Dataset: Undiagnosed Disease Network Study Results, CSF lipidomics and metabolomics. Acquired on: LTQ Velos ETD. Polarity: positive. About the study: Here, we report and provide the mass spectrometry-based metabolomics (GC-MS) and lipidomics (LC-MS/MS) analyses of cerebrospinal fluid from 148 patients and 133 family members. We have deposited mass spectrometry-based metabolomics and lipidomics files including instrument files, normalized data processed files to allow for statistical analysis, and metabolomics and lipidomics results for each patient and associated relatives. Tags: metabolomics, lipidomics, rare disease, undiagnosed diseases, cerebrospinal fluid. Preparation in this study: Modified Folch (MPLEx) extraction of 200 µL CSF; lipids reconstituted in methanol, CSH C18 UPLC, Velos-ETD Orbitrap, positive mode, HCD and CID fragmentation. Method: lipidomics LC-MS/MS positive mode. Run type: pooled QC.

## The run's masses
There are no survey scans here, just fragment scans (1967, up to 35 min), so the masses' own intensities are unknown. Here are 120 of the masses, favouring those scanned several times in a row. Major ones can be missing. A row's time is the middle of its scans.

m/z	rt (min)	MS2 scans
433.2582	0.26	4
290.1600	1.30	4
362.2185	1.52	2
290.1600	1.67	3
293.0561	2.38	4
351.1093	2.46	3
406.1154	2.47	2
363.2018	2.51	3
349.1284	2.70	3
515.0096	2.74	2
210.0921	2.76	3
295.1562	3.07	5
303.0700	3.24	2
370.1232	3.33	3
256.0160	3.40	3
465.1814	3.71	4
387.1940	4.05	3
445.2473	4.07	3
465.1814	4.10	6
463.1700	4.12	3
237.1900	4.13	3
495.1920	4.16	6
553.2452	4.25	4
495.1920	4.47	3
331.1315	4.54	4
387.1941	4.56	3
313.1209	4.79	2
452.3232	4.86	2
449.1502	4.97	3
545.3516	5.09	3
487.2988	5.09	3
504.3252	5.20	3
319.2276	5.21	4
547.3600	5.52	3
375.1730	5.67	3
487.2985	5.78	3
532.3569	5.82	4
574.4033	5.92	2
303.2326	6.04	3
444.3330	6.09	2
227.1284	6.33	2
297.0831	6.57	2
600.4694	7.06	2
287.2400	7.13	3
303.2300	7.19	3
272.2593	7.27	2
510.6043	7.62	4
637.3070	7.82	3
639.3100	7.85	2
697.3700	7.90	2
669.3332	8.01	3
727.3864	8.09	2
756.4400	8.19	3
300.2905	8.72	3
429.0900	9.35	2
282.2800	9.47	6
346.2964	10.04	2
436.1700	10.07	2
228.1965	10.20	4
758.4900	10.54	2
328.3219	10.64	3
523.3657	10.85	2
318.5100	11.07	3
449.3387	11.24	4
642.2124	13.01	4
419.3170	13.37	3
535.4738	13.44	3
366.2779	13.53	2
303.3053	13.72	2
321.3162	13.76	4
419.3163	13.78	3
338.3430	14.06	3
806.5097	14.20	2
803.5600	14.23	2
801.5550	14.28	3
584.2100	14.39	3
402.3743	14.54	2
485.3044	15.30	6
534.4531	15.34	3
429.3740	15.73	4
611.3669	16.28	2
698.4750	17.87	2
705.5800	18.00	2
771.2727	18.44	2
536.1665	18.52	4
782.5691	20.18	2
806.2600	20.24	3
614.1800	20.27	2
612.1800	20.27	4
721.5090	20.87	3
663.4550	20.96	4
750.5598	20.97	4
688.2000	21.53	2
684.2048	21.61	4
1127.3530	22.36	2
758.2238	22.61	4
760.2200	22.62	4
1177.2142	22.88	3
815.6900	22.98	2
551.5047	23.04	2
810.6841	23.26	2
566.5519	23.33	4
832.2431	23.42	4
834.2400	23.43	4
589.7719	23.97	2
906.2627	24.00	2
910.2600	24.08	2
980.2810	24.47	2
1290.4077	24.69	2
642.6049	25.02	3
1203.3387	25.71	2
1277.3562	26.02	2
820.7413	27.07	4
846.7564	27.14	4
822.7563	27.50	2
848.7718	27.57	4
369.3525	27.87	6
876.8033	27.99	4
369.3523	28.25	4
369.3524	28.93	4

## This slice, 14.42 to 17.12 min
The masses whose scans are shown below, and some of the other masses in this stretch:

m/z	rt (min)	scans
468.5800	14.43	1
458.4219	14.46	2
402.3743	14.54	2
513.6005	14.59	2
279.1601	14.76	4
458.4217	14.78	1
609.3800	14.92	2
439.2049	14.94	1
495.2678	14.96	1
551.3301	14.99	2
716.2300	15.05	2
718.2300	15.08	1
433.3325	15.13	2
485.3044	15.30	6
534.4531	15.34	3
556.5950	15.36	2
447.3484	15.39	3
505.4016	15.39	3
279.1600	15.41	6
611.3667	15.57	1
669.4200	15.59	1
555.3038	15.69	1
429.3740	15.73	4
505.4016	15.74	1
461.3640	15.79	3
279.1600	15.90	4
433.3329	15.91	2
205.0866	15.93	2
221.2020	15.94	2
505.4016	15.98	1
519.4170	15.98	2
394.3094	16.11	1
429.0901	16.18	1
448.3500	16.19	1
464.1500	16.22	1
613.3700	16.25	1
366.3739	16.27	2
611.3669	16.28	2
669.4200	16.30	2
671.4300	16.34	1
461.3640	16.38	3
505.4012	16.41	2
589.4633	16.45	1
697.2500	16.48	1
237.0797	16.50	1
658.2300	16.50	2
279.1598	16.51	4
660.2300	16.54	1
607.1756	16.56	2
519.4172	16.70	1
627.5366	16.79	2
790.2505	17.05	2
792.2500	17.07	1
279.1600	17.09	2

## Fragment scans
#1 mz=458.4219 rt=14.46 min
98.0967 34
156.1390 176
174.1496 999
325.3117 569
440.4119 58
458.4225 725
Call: Likely formula C27H55NO4 ([M+H]+, ion C27H56NO4+). (p = 0.94). Likely class: Fatty Acyls.
Possible structures for C27H55NO4 [M+H]+ (probability): CCCCCCCCCCCCCCCCCC(=O)OC(C)CN(CC(C)O)CC(C)O (in silico) (10%) | something else (90%)
Peak formulas, by exact mass: m/z 458.4225 C27H56NO4+ (precursor) | m/z 440.4119 C27H54NO3+ (H2O lost) | m/z 325.3117 C21H41O2+ | m/z 174.1496 C9H20NO2+ | m/z 156.1390 C9H18NO+

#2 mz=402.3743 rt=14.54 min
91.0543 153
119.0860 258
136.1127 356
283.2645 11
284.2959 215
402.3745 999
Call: Likely formula C27H47NO ([M+H]+, ion C27H48NO+). (p = 0.88).
Peak formulas, by exact mass: m/z 402.3745 C27H48NO+ (precursor) | m/z 284.2959 C18H38NO+ | m/z 136.1127 C9H14N+ | m/z 119.0860 C9H11+ | m/z 91.0543 C7H7+

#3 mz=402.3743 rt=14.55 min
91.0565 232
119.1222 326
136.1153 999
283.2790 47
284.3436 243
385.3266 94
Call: Ion formula C27H48NO+; adduct and structure open. This scan alone may not settle the call.

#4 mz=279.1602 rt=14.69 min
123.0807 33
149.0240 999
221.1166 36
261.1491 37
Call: Likely formula C16H22O4 ([M+H]+, ion C16H23O4+). (p = 0.98). Likely class: Benzene and substituted derivatives.
Peak formulas, by exact mass: m/z 149.0240 C8H5O3+

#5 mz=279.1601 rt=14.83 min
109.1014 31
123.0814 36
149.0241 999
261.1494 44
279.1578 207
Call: Likely formula C16H22O4 ([M+H]+, ion C16H23O4+). (p = 0.98). Likely class: Benzene and substituted derivatives.
Peak formulas, by exact mass: m/z 279.1578 C16H23O4+ (precursor) | m/z 261.1494 C16H21O3+ (H2O lost) | m/z 149.0241 C8H5O3+

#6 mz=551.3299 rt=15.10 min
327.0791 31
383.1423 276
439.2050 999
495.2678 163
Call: [M+H]+ of C34H47O4P; best candidate, uncertain: bis(2,4-ditert-butylphenyl) phenyl phosphate, CC(C)(C)c1ccc(OP(=O)(Oc2ccccc2)Oc2ccc(C(C)(C)C)cc2C(C)(C)C)c(C(C)(C)C)c1. (p = 0.55). Likely class: Organic phosphoric acids and derivatives.
Possible structures for C34H47O4P [M+H]+ (probability): bis(2,4-ditert-butylphenyl) phenyl phosphate, CC(C)(C)c1ccc(OP(=O)(Oc2ccccc2)Oc2ccc(C(C)(C)C)cc2C(C)(C)C)c(C(C)(C)C)c1 (55%) | something else (45%)
Peak formulas, by exact mass: m/z 495.2678 C30H40O4P+ (C4H8 lost) | m/z 439.2050 C26H32O4P+ | m/z 383.1423 C22H24O4P+

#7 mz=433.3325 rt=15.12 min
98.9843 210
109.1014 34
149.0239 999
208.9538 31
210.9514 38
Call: Ion formula probably C27H45O4+. (p = 0.58).
Possible structures for C27H44O4 [M+H]+ (probability): 2-O-decyl 1-O-nonyl benzene-1,2-dicarboxylate, CCCCCCCCCCOC(=O)c1ccccc1C(=O)OCCCCCCCCC (16%) | something else (84%)
Peak formulas, by exact mass: m/z 149.0239 C8H5O3+

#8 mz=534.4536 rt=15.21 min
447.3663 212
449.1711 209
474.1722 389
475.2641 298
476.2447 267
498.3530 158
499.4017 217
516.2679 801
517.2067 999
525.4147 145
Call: Ion formula probably C33H60NO4+. Much of the strong signal is not assigned to this ion.

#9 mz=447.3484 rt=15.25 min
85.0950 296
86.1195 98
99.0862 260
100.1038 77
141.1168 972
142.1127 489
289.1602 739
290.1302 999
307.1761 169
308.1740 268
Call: Ion formula probably C28H47O4+. This scan alone may not settle the call. Much of the strong signal is not assigned to this ion.

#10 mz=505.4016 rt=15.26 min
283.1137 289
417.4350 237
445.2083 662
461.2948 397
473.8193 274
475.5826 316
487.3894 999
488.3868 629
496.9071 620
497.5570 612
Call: Ion formula probably C30H53N2O4+.

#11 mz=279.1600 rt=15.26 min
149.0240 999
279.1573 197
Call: [M+H]+ of C16H22O4; a weak lead is Dibutyl phthalate, CCCCOC(=O)c1ccccc1C(=O)OCCCC or something close to it. (p = 0.51). Likely class: Benzene and substituted derivatives.
Peak formulas, by exact mass: m/z 279.1573 C16H23O4+ (precursor) | m/z 149.0240 C8H5O3+

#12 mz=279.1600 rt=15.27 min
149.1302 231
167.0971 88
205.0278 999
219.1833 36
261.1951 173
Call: Ion formula probably C16H23O4+. This scan alone may not settle the call. Much of the strong signal is not assigned to this ion.

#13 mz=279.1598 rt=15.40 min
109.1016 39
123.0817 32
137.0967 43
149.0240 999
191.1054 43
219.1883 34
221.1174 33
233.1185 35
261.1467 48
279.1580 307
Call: Likely formula C16H22O4 ([M+H]+, ion C16H23O4+). (p = 0.96). Likely class: Benzene and substituted derivatives.
Peak formulas, by exact mass: m/z 279.1580 C16H23O4+ (precursor) | m/z 149.0240 C8H5O3+ | m/z 137.0967 C9H13O+

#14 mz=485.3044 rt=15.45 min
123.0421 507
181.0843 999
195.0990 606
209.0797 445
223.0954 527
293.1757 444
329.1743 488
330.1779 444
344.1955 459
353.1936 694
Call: Ion formula probably C28H46KO4+. Another ion of the same compound would help confirm this.

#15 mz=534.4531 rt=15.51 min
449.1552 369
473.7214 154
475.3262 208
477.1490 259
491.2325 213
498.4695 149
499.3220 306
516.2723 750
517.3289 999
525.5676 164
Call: Ion formula probably C33H60NO4+. Much of the strong signal is not assigned to this ion.

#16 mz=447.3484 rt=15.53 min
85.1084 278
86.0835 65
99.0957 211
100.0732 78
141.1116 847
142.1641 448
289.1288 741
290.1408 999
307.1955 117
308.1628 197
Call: Ion formula probably C28H47O4+. This scan alone may not settle the call. Much of the strong signal is not assigned to this ion.

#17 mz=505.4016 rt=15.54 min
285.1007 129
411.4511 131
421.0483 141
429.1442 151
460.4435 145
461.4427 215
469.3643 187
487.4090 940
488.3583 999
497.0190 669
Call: Ion formula probably C30H53N2O4+. This scan alone may not settle the call.

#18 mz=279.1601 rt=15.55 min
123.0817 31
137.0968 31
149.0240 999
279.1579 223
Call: [M+H]+ of C16H22O4; a weak lead is Dibutyl phthalate, CCCCOC(=O)c1ccccc1C(=O)OCCCC or something close to it. (p = 0.51). Likely class: Benzene and substituted derivatives.
Peak formulas, by exact mass: m/z 279.1579 C16H23O4+ (precursor) | m/z 149.0240 C8H5O3+

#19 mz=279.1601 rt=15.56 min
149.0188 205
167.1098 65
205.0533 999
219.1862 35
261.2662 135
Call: Ion formula C16H23O4+; adduct and structure open. This scan alone may not settle the call. Much of the strong signal is not assigned to this ion.

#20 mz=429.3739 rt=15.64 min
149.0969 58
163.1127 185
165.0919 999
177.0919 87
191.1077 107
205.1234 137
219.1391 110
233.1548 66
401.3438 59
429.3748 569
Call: Ion formula C29H49O2+; adduct and structure open. (p = 0.98). Likely class: Prenol lipids.
Peak formulas, by exact mass: m/z 429.3748 C29H49O2+ (precursor) | m/z 401.3438 C27H45O2+ (C2H4 lost) | m/z 233.1548 C15H21O2+ | m/z 219.1391 C14H19O2+ | m/z 205.1234 C13H17O2+ | m/z 191.1077 C12H15O2+ | m/z 177.0919 C11H13O2+ | m/z 165.0919 C10H13O2+ | m/z 163.1127 C11H15O+ | m/z 149.0969 C10H13O+

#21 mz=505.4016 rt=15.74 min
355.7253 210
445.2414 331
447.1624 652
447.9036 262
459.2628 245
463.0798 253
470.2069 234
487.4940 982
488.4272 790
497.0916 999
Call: Ion formula probably C30H53N2O4+. This scan alone may not settle the call.

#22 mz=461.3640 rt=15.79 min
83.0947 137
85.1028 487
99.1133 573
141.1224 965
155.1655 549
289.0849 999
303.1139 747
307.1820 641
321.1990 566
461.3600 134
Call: Ion formula C29H49O4+; adduct and structure open. This scan alone may not settle the call. Much of the strong signal is not assigned to this ion.

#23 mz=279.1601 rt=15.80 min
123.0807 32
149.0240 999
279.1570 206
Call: [M+H]+ of C16H22O4; a weak lead is Dibutyl phthalate, CCCCOC(=O)c1ccccc1C(=O)OCCCC or something close to it. (p = 0.51). Likely class: Benzene and substituted derivatives.
Peak formulas, by exact mass: m/z 279.1570 C16H23O4+ (precursor) | m/z 149.0240 C8H5O3+

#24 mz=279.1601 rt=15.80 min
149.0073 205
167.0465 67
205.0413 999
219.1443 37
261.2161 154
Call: Ion formula C16H23O4+; adduct and structure open. This scan alone may not settle the call. Much of the strong signal is not assigned to this ion.

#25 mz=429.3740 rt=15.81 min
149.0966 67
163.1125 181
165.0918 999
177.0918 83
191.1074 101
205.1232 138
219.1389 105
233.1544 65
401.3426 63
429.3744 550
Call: Ion formula C29H49O2+; adduct and structure open. (p = 0.99). Likely class: Prenol lipids.
Peak formulas, by exact mass: m/z 429.3744 C29H49O2+ (precursor) | m/z 401.3426 C27H45O2+ (C2H4 lost) | m/z 233.1544 C15H21O2+ | m/z 219.1389 C14H19O2+ | m/z 205.1232 C13H17O2+ | m/z 191.1074 C12H15O2+ | m/z 177.0918 C11H13O2+ | m/z 165.0918 C10H13O2+ | m/z 163.1125 C11H15O+ | m/z 149.0966 C10H13O+

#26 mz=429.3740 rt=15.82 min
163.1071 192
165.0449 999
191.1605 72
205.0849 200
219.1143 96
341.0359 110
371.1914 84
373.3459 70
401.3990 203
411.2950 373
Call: Ion formula C29H49O2+; adduct and structure open. This scan alone may not settle the call. Much of the strong signal is not assigned to this ion.

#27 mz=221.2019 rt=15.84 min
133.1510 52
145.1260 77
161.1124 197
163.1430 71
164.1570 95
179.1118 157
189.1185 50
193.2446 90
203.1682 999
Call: Ion formula probably C14H25N2+. (p = 0.68).
Peak formulas, by exact mass: m/z 203.1682 C14H21N+•

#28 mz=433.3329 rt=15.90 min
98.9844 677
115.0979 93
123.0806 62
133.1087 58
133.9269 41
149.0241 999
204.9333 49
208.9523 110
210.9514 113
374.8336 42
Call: Ion formula probably C27H45O4+. (p = 0.58).
Possible structures for C27H44O4 [M+H]+ (probability): 2-O-decyl 1-O-nonyl benzene-1,2-dicarboxylate, CCCCCCCCCCOC(=O)c1ccccc1C(=O)OCCCCCCCCC (16%) | something else (84%)
Peak formulas, by exact mass: m/z 149.0241 C8H5O3+ | m/z 123.0806 C8H11O+

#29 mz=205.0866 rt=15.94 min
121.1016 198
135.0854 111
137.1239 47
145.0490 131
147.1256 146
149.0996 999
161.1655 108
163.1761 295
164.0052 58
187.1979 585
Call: Ion formula C12H13O3+; adduct and structure open. This scan alone may not settle the call. Much of the strong signal is not assigned to this ion.

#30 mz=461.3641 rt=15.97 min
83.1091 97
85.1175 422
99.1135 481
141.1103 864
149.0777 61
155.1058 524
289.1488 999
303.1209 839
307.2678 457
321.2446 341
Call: Ion formula C29H49O4+; adduct and structure open. This scan alone may not settle the call. Much of the strong signal is not assigned to this ion.

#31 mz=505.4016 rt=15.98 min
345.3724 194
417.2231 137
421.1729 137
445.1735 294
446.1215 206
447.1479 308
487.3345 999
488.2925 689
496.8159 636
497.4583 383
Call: Ion formula probably C30H53N2O4+. This scan alone may not settle the call. Much of the strong signal is not assigned to this ion.

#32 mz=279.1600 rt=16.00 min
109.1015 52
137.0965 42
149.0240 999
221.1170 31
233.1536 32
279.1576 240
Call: [M+H]+ of C16H22O4; a weak lead is Dibutyl phthalate, CCCCOC(=O)c1ccccc1C(=O)OCCCC or something close to it. (p = 0.50). Likely class: Benzene and substituted derivatives.
Peak formulas, by exact mass: m/z 279.1576 C16H23O4+ (precursor) | m/z 149.0240 C8H5O3+ | m/z 137.0965 C9H13O+ | m/z 109.1015 C8H13+

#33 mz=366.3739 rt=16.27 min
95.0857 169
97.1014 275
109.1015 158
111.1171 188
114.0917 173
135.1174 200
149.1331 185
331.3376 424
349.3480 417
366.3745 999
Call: Likely formula C24H47NO ([M+H]+, ion C24H48NO+). (p = 0.98). Likely class: Fatty Acyls.
Peak formulas, by exact mass: m/z 366.3745 C24H48NO+ (precursor) | m/z 349.3480 C24H45O+ (NH3 lost) | m/z 331.3376 C24H43+ (H2O + NH3 lost) | m/z 149.1331 C11H17+ | m/z 135.1174 C10H15+ | m/z 114.0917 C6H12NO+ | m/z 111.1171 C8H15+ | m/z 109.1015 C8H13+ | m/z 97.1014 C7H13+ | m/z 95.0857 C7H11+

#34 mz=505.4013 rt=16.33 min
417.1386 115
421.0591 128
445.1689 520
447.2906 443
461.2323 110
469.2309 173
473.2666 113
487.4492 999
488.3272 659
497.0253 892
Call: Ion formula probably C30H53N2O4+. This scan alone may not settle the call. Much of the strong signal is not assigned to this ion.

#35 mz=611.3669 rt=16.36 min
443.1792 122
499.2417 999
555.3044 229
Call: Ion formula probably C40H52O3P+. (p = 0.66). Likely class: Benzene and substituted derivatives.
Possible structures for C40H51O3P [M+H]+ (probability): CC(C)(C)c1ccc(OP(Oc2ccc(-c3ccccc3)cc2)Oc2ccc(C(C)(C)C)cc2C(C)(C)C)c(C(C)(C)C)c1 (in silico) (10%) | something else (90%)
Peak formulas, by exact mass: m/z 555.3044 C36H44O3P+ (C4H8 lost) | m/z 499.2417 C32H36O3P+ | m/z 443.1792 C28H28O3P+

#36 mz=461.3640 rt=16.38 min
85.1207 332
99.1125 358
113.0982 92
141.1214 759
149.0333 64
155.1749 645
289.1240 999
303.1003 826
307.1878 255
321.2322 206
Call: Ion formula C29H49O4+; adduct and structure open. This scan alone may not settle the call. Much of the strong signal is not assigned to this ion.

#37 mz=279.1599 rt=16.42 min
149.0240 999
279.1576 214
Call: Likely formula C16H22O4 ([M+H]+, ion C16H23O4+). (p = 0.93). Likely class: Benzene and substituted derivatives.
Possible structures for C16H22O4 [M+H]+ (probability): Dibutyl phthalate, CCCCOC(=O)c1ccccc1C(=O)OCCCC (29%) | Diisobutyl phthalate, CC(C)COC(=O)c1ccccc1C(=O)OCC(C)C (7%) | Octyl hydrogen phthalate, CCCCCCCCOC(=O)c1ccccc1C(=O)O (5%) | something else (59%)
Peak formulas, by exact mass: m/z 279.1576 C16H23O4+ (precursor) | m/z 149.0240 C8H5O3+

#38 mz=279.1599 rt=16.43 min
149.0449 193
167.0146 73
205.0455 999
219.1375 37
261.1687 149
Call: Ion formula C16H23O4+; adduct and structure open. This scan alone may not settle the call. Much of the strong signal is not assigned to this ion.

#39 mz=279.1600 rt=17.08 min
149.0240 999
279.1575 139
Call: Likely formula C16H22O4 ([M+H]+, ion C16H23O4+). (p = 0.94). Likely class: Benzene and substituted derivatives.
Peak formulas, by exact mass: m/z 279.1575 C16H23O4+ (precursor) | m/z 149.0240 C8H5O3+

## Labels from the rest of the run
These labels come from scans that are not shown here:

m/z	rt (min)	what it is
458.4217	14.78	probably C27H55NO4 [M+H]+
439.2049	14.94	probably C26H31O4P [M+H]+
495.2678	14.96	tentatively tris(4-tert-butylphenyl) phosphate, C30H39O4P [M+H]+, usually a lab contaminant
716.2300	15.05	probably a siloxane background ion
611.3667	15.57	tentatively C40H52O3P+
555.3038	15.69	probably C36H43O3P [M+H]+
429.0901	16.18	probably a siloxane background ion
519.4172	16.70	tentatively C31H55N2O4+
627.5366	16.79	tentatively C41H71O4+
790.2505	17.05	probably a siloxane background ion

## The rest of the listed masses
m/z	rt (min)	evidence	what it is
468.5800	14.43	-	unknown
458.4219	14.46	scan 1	probably C27H55NO4 [M+H]+
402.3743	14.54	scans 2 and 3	probably C27H47NO [M+H]+
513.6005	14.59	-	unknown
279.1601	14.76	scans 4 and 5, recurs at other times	probably C16H22O4 [M+H]+ (perhaps background, or a peak's tail)
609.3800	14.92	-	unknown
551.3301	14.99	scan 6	tentatively bis(2,4-ditert-butylphenyl) phenyl phosphate, C34H47O4P [M+H]+, usually a lab contaminant
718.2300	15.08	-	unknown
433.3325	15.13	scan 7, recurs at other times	tentatively C27H45O4+ (perhaps background, or a peak's tail)
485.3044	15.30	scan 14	tentatively C28H46KO4+
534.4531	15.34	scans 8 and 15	tentatively C33H60NO4+ (the spectrum may be mixed)
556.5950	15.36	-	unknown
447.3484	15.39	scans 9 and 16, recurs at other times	tentatively C28H47O4+ (the spectrum may be mixed) (perhaps background, or a peak's tail)
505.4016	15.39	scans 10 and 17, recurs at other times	tentatively C30H53N2O4+ (perhaps background, or a peak's tail)
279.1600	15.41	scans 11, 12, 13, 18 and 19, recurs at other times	tentatively Dibutyl phthalate or an isomer, C16H22O4 [M+H]+, usually a lab contaminant (perhaps background, or a peak's tail)
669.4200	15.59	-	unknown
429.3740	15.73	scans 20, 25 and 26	C29H49O2+
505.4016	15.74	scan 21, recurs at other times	tentatively C30H53N2O4+ (perhaps background, or a peak's tail)
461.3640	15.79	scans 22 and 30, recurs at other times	probably C29H49O4+ (the spectrum may be mixed) (perhaps background, or a peak's tail)
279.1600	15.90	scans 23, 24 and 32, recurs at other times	tentatively Dibutyl phthalate or an isomer, C16H22O4 [M+H]+, usually a lab contaminant (perhaps background, or a peak's tail)
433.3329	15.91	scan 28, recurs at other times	tentatively C27H45O4+ (perhaps background, or a peak's tail)
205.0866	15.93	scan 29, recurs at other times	probably C12H13O3+ (the spectrum may be mixed) (perhaps background, or a peak's tail)
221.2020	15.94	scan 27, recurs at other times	tentatively C14H25N2+ (perhaps background, or a peak's tail)
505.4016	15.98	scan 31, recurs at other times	tentatively C30H53N2O4+ (the spectrum may be mixed) (perhaps background, or a peak's tail)
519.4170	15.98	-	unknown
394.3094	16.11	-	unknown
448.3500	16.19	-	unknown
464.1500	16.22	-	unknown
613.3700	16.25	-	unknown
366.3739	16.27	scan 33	probably C24H47NO [M+H]+
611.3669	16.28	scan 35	tentatively C40H52O3P+
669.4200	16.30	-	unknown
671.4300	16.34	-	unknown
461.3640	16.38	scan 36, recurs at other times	probably C29H49O4+ (the spectrum may be mixed) (perhaps background, or a peak's tail)
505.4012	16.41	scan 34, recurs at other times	tentatively C30H53N2O4+ (the spectrum may be mixed) (perhaps background, or a peak's tail)
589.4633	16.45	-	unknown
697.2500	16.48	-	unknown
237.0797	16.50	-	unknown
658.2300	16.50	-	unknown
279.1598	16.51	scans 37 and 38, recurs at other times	probably C16H22O4 [M+H]+ (perhaps background, or a peak's tail)
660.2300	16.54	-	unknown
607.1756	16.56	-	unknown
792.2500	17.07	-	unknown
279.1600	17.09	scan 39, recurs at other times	probably C16H22O4 [M+H]+ (perhaps background, or a peak's tail)